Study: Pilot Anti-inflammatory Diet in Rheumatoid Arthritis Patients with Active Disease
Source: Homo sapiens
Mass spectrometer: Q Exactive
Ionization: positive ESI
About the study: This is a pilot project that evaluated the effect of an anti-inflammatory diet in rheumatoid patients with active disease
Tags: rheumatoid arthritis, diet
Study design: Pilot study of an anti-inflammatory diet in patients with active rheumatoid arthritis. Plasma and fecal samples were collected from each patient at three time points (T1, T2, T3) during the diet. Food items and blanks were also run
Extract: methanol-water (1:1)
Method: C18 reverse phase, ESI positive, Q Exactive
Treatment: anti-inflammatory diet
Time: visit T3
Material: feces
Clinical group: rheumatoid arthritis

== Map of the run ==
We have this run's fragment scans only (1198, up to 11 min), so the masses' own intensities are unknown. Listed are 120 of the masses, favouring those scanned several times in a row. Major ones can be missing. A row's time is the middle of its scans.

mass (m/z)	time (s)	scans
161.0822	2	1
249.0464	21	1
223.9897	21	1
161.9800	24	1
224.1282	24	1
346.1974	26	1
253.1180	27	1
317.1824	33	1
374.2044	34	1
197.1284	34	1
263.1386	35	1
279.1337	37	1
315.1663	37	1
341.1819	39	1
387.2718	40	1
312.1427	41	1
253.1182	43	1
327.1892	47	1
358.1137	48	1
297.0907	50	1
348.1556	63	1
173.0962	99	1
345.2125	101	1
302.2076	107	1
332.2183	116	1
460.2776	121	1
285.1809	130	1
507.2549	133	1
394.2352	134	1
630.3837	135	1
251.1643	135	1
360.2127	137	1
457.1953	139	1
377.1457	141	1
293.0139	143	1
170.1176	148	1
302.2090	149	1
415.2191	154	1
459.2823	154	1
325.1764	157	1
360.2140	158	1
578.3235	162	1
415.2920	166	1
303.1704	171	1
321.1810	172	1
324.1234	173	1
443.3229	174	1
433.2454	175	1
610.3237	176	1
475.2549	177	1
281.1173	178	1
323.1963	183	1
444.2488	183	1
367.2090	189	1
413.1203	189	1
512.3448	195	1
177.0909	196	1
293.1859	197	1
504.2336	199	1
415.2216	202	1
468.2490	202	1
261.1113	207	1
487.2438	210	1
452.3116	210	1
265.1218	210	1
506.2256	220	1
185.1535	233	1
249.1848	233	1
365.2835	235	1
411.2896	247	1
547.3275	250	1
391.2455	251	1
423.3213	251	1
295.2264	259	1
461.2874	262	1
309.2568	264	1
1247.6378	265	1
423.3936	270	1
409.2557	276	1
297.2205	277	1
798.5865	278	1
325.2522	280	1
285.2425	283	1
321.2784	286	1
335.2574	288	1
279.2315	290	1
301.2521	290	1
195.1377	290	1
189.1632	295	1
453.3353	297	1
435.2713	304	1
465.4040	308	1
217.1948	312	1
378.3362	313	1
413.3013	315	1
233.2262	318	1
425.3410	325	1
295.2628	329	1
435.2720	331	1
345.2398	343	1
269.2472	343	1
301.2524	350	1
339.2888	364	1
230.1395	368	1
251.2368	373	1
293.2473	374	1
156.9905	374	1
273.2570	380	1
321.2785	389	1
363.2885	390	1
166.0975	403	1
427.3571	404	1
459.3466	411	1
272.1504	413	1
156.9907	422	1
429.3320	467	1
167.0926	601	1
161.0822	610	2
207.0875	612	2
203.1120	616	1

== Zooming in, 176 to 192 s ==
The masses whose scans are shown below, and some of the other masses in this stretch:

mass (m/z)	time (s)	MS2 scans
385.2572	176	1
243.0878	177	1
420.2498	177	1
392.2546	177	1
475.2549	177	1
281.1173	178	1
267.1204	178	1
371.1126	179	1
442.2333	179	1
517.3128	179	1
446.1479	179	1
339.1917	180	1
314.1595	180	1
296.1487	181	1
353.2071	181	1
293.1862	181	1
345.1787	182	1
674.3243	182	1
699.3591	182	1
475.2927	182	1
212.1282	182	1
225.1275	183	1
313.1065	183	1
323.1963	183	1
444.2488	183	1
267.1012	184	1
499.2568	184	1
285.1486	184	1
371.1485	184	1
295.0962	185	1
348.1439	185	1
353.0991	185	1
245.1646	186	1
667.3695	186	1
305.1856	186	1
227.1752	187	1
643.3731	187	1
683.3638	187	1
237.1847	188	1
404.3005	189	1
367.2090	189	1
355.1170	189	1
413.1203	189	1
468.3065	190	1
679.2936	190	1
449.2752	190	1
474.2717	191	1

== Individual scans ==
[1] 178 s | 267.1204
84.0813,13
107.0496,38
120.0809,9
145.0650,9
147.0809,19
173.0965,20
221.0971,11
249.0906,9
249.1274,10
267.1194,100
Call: By mass alone: 120.0809 C8H10N+, 84.0813 C5H10N+. No formula scored well. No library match.

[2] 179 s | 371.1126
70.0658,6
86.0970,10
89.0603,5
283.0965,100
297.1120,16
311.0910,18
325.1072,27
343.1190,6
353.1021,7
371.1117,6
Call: Ion C20H19O7+, likely [M+H]+ of C20H18O7; structure open. (p = 0.83).
Peaks: 371.1117 C20H19O7+ (precursor) | 353.1021 C20H17O6+ | 343.1190 C19H19O6+ | 325.1072 C19H17O5+ | 311.0910 C18H15O5+ | 297.1120 C18H17O4+ | 283.0965 C17H15O4+ | 89.0603 C4H9O2+

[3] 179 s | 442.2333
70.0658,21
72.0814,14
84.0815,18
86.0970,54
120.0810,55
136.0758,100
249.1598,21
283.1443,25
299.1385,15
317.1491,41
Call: Ion C24H32N3O5+, likely [M+H]+ of C24H31N3O5; structure open. (p = 0.97).
Ranked candidates for C24H31N3O5 [M+H]+: Tyr-Phe-Leu, CC(C)CC(NC(=O)C(Cc1ccccc1)NC(=O)C(N)Cc1ccc(O)cc1)C(=O)O: 9% | Phe-Tyr-Ile, CCC(C)C(NC(=O)C(Cc1ccc(O)cc1)NC(=O)C(N)Cc1ccccc1)C(=O)O: 5% | Phe-Tyr-Leu, CC(C)CC(NC(=O)C(Cc1ccc(O)cc1)NC(=O)C(N)Cc1ccccc1)C(=O)O: 3% | Tyr-Phe-Ile, CCC(C)C(NC(=O)C(Cc1ccccc1)NC(=O)C(N)Cc1ccc(O)cc1)C(=O)O: 3% | Tyr-Leu-Phe, CC(C)CC(NC(=O)C(N)Cc1ccc(O)cc1)C(=O)NC(Cc1ccccc1)C(=O)O: 3% | none of these: 77%
Peaks: 317.1491 C17H21N2O4+ | 299.1385 C17H19N2O3+ | 283.1443 C17H19N2O2+ | 249.1598 C14H21N2O2+ | 136.0758 C8H10NO+ | 120.0810 C8H10N+ | 86.0970 C5H12N+ | 84.0815 C5H10N+ | 72.0814 C4H10N+ | 70.0658 C4H8N+

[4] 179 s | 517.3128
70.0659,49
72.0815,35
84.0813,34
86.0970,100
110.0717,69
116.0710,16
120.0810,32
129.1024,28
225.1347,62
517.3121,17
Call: By mass alone: 129.1024 C6H13N2O+, 120.0810 C8H10N+, 116.0710 C5H10NO2+, 86.0970 C5H12N+, 84.0813 C5H10N+, 72.0815 C4H10N+, 70.0659 C4H8N+. No formula scored well. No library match.

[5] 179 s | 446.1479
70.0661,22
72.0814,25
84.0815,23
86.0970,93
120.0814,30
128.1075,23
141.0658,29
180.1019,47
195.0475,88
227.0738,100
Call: By mass alone: 141.0658 C6H9N2O2+, 128.1075 C7H14NO+, 120.0814 C8H10N+, 86.0970 C5H12N+, 84.0815 C5H10N+, 72.0814 C4H10N+, 70.0661 C4H8N+. No formula scored well. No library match.

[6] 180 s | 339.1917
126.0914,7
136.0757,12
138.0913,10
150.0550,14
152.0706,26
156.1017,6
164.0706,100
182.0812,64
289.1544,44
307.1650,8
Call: Best formula C17H26N2O5 as [M+H]+; not identified further.
Peaks: 307.1650 C16H23N2O4+ | 289.1544 C16H21N2O3+ | 182.0812 C9H12NO3+ | 164.0706 C9H10NO2+ | 156.1017 C8H14NO2+ | 152.0706 C8H10NO2+ | 150.0550 C8H8NO2+ | 138.0913 C8H12NO+ | 136.0757 C8H10NO+ | 126.0914 C7H12NO+

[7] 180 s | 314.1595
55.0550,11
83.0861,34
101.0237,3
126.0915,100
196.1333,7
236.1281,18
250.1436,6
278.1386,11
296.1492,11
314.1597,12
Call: The ion is C15H24NO6+. (p = 0.97). Likely class: Carboxylic acids and derivatives.
Peaks: 314.1597 C15H24NO6+ (precursor) | 296.1492 C15H22NO5+ | 278.1386 C15H20NO4+ | 250.1436 C14H20NO3+ | 236.1281 C13H18NO3+ | 196.1333 C11H18NO2+ | 126.0915 C7H12NO+ | 83.0861 C6H11+ | 55.0550 C4H7+

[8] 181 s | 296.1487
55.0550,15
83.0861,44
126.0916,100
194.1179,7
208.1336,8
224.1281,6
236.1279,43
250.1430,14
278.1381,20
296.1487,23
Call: The ion is C15H22NO5+. (p = 0.97).
Peaks: 296.1487 C15H22NO5+ (precursor) | 278.1381 C15H20NO4+ | 250.1430 C14H20NO3+ | 236.1279 C13H18NO3+ | 224.1281 C12H18NO3+ | 208.1336 C12H18NO2+ | 194.1179 C11H16NO2+ | 126.0916 C7H12NO+ | 83.0861 C6H11+ | 55.0550 C4H7+

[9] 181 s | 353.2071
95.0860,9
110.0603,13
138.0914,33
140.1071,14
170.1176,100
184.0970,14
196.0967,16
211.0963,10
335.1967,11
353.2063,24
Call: Ion C18H29N2O5+, likely [M+H]+ of C18H28N2O5; structure open. This scan alone may not settle the call. (p = 0.72).
Peaks: 353.2063 C18H29N2O5+ (precursor) | 335.1967 C18H27N2O4+ | 211.0963 C11H15O4+ | 196.0967 C10H14NO3+ | 184.0970 C9H14NO3+ | 170.1176 C9H16NO2+ | 140.1071 C8H14NO+ | 138.0914 C8H12NO+ | 110.0603 C6H8NO+ | 95.0860 C7H11+

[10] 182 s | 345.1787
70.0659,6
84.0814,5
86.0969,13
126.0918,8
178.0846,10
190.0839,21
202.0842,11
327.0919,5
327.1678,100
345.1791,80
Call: Losses from the precursor: H2O to 327.1678. By mass alone: 126.0918 C7H12NO+, 86.0969 C5H12N+, 84.0814 C5H10N+, 70.0659 C4H8N+. Tentative formulas, best first: C17H26N2NaO4+, score 0.30. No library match.

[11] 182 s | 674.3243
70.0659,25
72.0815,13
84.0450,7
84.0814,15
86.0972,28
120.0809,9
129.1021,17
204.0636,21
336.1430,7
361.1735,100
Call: By mass alone: 120.0809 C8H10N+, 86.0972 C5H12N+, 84.0814 C5H10N+, 84.0450 C4H6NO+, 72.0815 C4H10N+, 70.0659 C4H8N+. No formula scored well. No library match.

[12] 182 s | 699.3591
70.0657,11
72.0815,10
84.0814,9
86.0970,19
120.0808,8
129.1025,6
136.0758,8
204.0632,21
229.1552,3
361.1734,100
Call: Appears at about the same time as scan 6, and together they fit one molecule, C17H26N2O5, as [M+H]+ there and [2M+Na]+ here. From this scan alone: By mass alone: 129.1025 C6H13N2O+, 120.0808 C8H10N+, 86.0970 C5H12N+, 84.0814 C5H10N+, 72.0815 C4H10N+, 70.0657 C4H8N+. No formula scored well. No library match.

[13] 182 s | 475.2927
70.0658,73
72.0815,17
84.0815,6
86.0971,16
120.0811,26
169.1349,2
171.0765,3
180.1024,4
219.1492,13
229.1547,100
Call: The ion is C25H39N4O5+. (p = 1.00). Likely class: Polypeptides.
Peaks: 229.1547 C11H21N2O3+ | 219.1492 C13H19N2O+ | 180.1024 C10H14NO2+ | 120.0811 C8H10N+ | 86.0971 C5H12N+ | 84.0815 C5H10N+ | 72.0815 C4H10N+ | 70.0658 C4H8N+

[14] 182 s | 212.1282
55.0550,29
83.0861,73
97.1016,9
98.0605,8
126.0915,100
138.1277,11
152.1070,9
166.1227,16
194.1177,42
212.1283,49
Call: The ion is C11H18NO3+. (p = 1.00).
Peaks: 212.1283 C11H18NO3+ (precursor) | 194.1177 C11H16NO2+ | 166.1227 C10H16NO+ | 152.1070 C9H14NO+ | 138.1277 C9H16N+ | 126.0915 C7H12NO+ | 98.0605 C5H8NO+ | 97.1016 C7H13+ | 83.0861 C6H11+ | 55.0550 C4H7+

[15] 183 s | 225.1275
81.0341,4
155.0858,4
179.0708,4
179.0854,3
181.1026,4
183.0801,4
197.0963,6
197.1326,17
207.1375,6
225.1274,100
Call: The ion is C16H17O+. (p = 0.97).
Peaks: 225.1274 C16H17O+ (precursor) | 197.1326 C15H17+ | 197.0963 C14H13O+ | 183.0801 C13H11O+ | 179.0854 C14H11+ | 155.0858 C12H11+ | 81.0341 C5H5O+

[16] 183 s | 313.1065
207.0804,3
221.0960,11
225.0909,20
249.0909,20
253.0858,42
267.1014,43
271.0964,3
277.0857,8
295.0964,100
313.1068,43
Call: Ion C18H17O5+, likely [M+H]+ of C18H16O5; structure open. (p = 0.90).
Peaks: 313.1068 C18H17O5+ (precursor) | 295.0964 C18H15O4+ | 277.0857 C18H13O3+ | 267.1014 C17H15O3+ | 253.0858 C16H13O3+ | 249.0909 C17H13O2+ | 225.0909 C15H13O2+ | 221.0960 C16H13O+

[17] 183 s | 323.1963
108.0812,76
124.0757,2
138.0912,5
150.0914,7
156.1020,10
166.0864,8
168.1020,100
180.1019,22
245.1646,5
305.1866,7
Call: Tentative composition C17H27N2O4+. (p = 0.64).
Peaks: 305.1866 C17H25N2O3+ | 245.1646 C15H21N2O+ | 180.1019 C10H14NO2+ | 168.1020 C9H14NO2+ | 166.0864 C9H12NO2+ | 156.1020 C8H14NO2+ | 150.0914 C9H12NO+ | 138.0912 C8H12NO+ | 108.0812 C7H10N+

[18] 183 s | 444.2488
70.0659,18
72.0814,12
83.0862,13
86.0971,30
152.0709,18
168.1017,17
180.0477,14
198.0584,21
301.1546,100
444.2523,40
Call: Tentative composition C24H34N3O5+. (p = 0.82).
Peaks: 444.2523 C24H34N3O5+ (precursor) | 301.1546 C17H21N2O3+ | 168.1017 C9H14NO2+ | 152.0709 C8H10NO2+ | 86.0971 C5H12N+ | 83.0862 C6H11+ | 72.0814 C4H10N+ | 70.0659 C4H8N+

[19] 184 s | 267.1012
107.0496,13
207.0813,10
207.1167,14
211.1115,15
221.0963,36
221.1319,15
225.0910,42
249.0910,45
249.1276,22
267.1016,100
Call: The ion is C17H15O3+. (p = 0.97).
Peaks: 267.1016 C17H15O3+ (precursor) | 249.0910 C17H13O2+ | 225.0910 C15H13O2+ | 221.0963 C16H13O+ | 211.1115 C15H15O+ | 207.0813 C15H11O+ | 107.0496 C7H7O+

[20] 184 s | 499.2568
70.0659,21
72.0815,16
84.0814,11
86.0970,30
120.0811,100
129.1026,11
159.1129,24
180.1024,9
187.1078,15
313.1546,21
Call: By mass alone: 129.1026 C6H13N2O+, 120.0811 C8H10N+, 86.0970 C5H12N+, 84.0814 C5H10N+, 72.0815 C4H10N+, 70.0659 C4H8N+. No formula scored well. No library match.

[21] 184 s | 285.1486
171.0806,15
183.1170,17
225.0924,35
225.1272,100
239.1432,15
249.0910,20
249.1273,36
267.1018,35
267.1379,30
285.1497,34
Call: The ion is C18H21O3+. (p = 0.99).
Peaks: 285.1497 C18H21O3+ (precursor) | 267.1379 C18H19O2+ | 249.1273 C18H17O+ | 239.1432 C17H19O+ | 225.1272 C16H17O+ | 225.0924 C15H13O2+ | 183.1170 C14H15+ | 171.0806 C12H11O+

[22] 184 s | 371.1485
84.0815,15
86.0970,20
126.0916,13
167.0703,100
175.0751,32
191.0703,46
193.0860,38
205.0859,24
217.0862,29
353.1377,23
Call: Losses from the precursor: H2O to 353.1377. By mass alone: 126.0916 C7H12NO+, 86.0970 C5H12N+, 84.0815 C5H10N+. No formula scored well. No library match.

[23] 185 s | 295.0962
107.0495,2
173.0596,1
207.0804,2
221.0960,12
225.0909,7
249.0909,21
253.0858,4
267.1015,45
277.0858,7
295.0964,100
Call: Elutes with scan 16, and the two masses fit one molecule, C18H16O5, as [M+H]+ there and [M+H-H2O]+ here. That would make the ion C18H15O4+.
Peaks: 295.0964 C18H15O4+ (precursor) | 277.0858 C18H13O3+ | 267.1015 C17H15O3+ | 253.0858 C16H13O3+ | 249.0909 C17H13O2+ | 225.0909 C15H13O2+ | 221.0960 C16H13O+ | 207.0804 C15H11O+

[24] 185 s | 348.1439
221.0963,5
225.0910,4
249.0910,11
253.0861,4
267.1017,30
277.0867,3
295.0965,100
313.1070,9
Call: The ion is C18H22NO6+. (p = 0.99).
Peaks: 313.1070 C18H17O5+ | 295.0965 C18H15O4+ | 267.1017 C17H15O3+ | 253.0861 C16H13O3+ | 249.0910 C17H13O2+ | 221.0963 C16H13O+

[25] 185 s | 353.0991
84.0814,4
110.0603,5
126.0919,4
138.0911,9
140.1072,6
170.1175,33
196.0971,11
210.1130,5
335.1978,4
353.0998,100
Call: By mass alone: 140.1072 C8H14NO+, 126.0919 C7H12NO+, 110.0603 C6H8NO+, 84.0814 C5H10N+. Tentative formulas, best first: C16H21N2O3S2+, score 0.31. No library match.

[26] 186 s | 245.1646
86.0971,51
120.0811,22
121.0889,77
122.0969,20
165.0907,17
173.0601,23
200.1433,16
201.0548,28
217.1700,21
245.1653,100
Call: Tentative composition C15H21N2O+. (p = 0.82).
Peaks: 245.1653 C15H21N2O+ (precursor) | 217.1700 C14H21N2+ | 200.1433 C14H18N+ | 122.0969 C8H12N+ | 121.0889 C8H11N+• | 120.0811 C8H10N+ | 86.0971 C5H12N+

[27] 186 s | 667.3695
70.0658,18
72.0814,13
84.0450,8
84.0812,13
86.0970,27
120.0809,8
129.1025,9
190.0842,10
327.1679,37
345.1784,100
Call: By mass alone: 129.1025 C6H13N2O+, 120.0809 C8H10N+, 86.0970 C5H12N+, 84.0812 C5H10N+, 84.0450 C4H6NO+, 72.0814 C4H10N+, 70.0658 C4H8N+. No formula scored well. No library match.

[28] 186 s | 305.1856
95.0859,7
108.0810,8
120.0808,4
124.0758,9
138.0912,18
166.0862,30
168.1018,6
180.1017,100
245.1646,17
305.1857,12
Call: The ion is C17H25N2O3+. (p = 0.98).
Peaks: 305.1857 C17H25N2O3+ (precursor) | 245.1646 C15H21N2O+ | 180.1017 C10H14NO2+ | 168.1018 C9H14NO2+ | 166.0862 C9H12NO2+ | 138.0912 C8H12NO+ | 124.0758 C7H10NO+ | 108.0810 C7H10N+ | 95.0859 C7H11+

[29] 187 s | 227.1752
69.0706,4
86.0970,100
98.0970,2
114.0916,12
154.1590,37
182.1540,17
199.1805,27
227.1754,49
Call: [M+H]+ of C12H22N2O2; a weak lead is Cyclo(L-leucyl-leucyl), CC(C)CC1NC(=O)C(CC(C)C)NC1=O or something close to it. (p = 0.51). Likely class: Carboxylic acids and derivatives.
Peaks: 227.1754 C12H23N2O2+ (precursor) | 199.1805 C11H23N2O+ | 182.1540 C11H20NO+ | 154.1590 C10H20N+ | 114.0916 C6H12NO+ | 86.0970 C5H12N+

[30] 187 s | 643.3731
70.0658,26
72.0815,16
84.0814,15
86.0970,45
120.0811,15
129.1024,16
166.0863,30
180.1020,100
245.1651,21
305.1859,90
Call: By mass alone: 129.1024 C6H13N2O+, 120.0811 C8H10N+, 86.0970 C5H12N+, 84.0814 C5H10N+, 72.0815 C4H10N+, 70.0658 C4H8N+. No formula scored well. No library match.

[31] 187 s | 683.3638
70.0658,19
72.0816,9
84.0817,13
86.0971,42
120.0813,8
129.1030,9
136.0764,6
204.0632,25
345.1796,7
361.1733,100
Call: By mass alone: 136.0764 C8H10NO+, 129.1030 C6H13N2O+, 120.0813 C8H10N+, 86.0971 C5H12N+, 84.0817 C5H10N+, 72.0816 C4H10N+, 70.0658 C4H8N+. No formula scored well. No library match.

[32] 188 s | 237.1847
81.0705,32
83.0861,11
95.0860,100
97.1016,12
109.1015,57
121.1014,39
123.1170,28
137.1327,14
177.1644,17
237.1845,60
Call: Ion C15H25O2+, likely [M+H]+ of C15H24O2; structure open. (p = 0.85).
Peaks: 237.1845 C15H25O2+ (precursor) | 177.1644 C13H21+ | 137.1327 C10H17+ | 123.1170 C9H15+ | 121.1014 C9H13+ | 109.1015 C8H13+ | 97.1016 C7H13+ | 95.0860 C7H11+ | 83.0861 C6H11+ | 81.0705 C6H9+

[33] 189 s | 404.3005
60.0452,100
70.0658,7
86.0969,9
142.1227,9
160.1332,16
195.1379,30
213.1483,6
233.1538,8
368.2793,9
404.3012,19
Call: Tentative composition C21H42NO6+. Another ion of the same compound would help confirm this. (p = 0.61).
Peaks: 404.3012 C21H42NO6+ (precursor) | 368.2793 C21H38NO4+ | 213.1483 C12H21O3+ | 195.1379 C12H19O2+ | 160.1332 C8H18NO2+ | 142.1227 C8H16NO+ | 86.0969 C5H12N+ | 70.0658 C4H8N+ | 60.0452 C2H6NO+

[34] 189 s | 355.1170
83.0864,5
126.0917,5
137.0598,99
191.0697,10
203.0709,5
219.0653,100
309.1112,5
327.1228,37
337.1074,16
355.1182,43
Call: The ion is C20H19O6+. (p = 0.99).
Peaks: 355.1182 C20H19O6+ (precursor) | 337.1074 C20H17O5+ | 327.1228 C19H19O5+ | 309.1112 C19H17O4+ | 219.0653 C12H11O4+ | 203.0709 C12H11O3+ | 191.0697 C11H11O3+ | 137.0598 C8H9O2+ | 83.0864 C6H11+

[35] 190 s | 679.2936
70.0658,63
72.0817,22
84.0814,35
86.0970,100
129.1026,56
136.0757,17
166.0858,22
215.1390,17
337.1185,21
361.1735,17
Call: Tentative composition C35H43N4O10+. This spectrum alone may not be enough to confirm it. (p = 0.53).
Ranked candidates for C35H42N4O10 [M+H]+: Hv-NCC-1, COC(=O)C1C(=O)c2c([nH]c(Cc3[nH]c(C=O)c(C)c3CCO)c2C)C1c1[nH]c(CC2NC(=O)C(C(O)CO)=C2C)c(C)c1CCC(=O)O: 15% | none of these: 85%
Peaks: 361.1735 C14H25N4O7+ | 337.1185 C19H17N2O4+ | 215.1390 C10H19N2O3+ | 166.0858 C9H12NO2+ | 136.0757 C8H10NO+ | 129.1026 C6H13N2O+ | 86.0970 C5H12N+ | 84.0814 C5H10N+ | 72.0817 C4H10N+ | 70.0658 C4H8N+

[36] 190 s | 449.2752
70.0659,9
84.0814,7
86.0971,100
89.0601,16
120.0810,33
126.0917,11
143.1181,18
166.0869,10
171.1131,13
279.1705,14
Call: Ion C23H37N4O5+, likely [M+H]+ of C23H36N4O5; structure open. (p = 0.95). Likely class: Polypeptides.
Peaks: 279.1705 C15H23N2O3+ | 171.1131 C8H15N2O2+ | 166.0869 C9H12NO2+ | 143.1181 C7H15N2O+ | 126.0917 C7H12NO+ | 120.0810 C8H10N+ | 86.0971 C5H12N+ | 84.0814 C5H10N+ | 70.0659 C4H8N+

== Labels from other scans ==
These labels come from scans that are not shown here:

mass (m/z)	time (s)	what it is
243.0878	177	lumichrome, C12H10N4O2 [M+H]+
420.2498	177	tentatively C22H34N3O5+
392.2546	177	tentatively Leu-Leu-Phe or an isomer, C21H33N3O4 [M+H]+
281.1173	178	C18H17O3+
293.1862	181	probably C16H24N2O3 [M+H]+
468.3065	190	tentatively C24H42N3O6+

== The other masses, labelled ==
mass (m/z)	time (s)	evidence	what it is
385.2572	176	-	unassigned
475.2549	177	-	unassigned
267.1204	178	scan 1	unassigned
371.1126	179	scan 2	probably C20H18O7 [M+H]+
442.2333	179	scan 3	probably C24H31N3O5 [M+H]+
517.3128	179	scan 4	unassigned
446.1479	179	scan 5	unassigned
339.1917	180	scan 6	probably C17H26N2O5 [M+H]+
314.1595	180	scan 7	C15H24NO6+
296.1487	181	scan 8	C15H22NO5+
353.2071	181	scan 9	probably C18H28N2O5 [M+H]+
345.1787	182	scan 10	unassigned
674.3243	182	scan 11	unassigned
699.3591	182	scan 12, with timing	probably [2M+Na]+ of the molecule that gives 339.1917 (C17H26N2O5)
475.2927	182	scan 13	C25H39N4O5+
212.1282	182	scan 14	C11H18NO3+
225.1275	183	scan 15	C16H17O+
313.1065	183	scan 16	probably C18H16O5 [M+H]+
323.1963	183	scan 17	tentatively C17H27N2O4+
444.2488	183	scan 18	tentatively C24H34N3O5+
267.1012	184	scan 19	C17H15O3+
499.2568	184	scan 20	unassigned
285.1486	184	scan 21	C18H21O3+
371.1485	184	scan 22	unassigned
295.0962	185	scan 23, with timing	probably [M+H-H2O]+ of the molecule that gives 313.1065 (C18H16O5)
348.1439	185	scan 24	C18H22NO6+
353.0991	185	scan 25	unassigned
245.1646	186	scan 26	tentatively C15H21N2O+
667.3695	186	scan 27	unassigned
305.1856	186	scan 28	C17H25N2O3+
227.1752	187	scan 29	tentatively Cyclo(L-leucyl-leucyl) or an isomer, C12H22N2O2 [M+H]+
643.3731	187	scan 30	unassigned
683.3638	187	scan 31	unassigned
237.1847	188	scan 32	probably C15H24O2 [M+H]+
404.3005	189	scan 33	tentatively C21H42NO6+
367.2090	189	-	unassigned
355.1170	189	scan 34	C20H19O6+
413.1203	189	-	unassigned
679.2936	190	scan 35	tentatively C35H43N4O10+
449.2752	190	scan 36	probably C23H36N4O5 [M+H]+
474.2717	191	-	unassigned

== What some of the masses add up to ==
- At 180 s, 2 masses probably come from one molecule, C17H26N2O5: 339.1917 [M+H]+ and 699.3591 [2M+Na]+.
- At 183 s, 2 masses probably come from one molecule, C18H16O5: 313.1065 [M+H]+ and 295.0962 [M+H-H2O]+.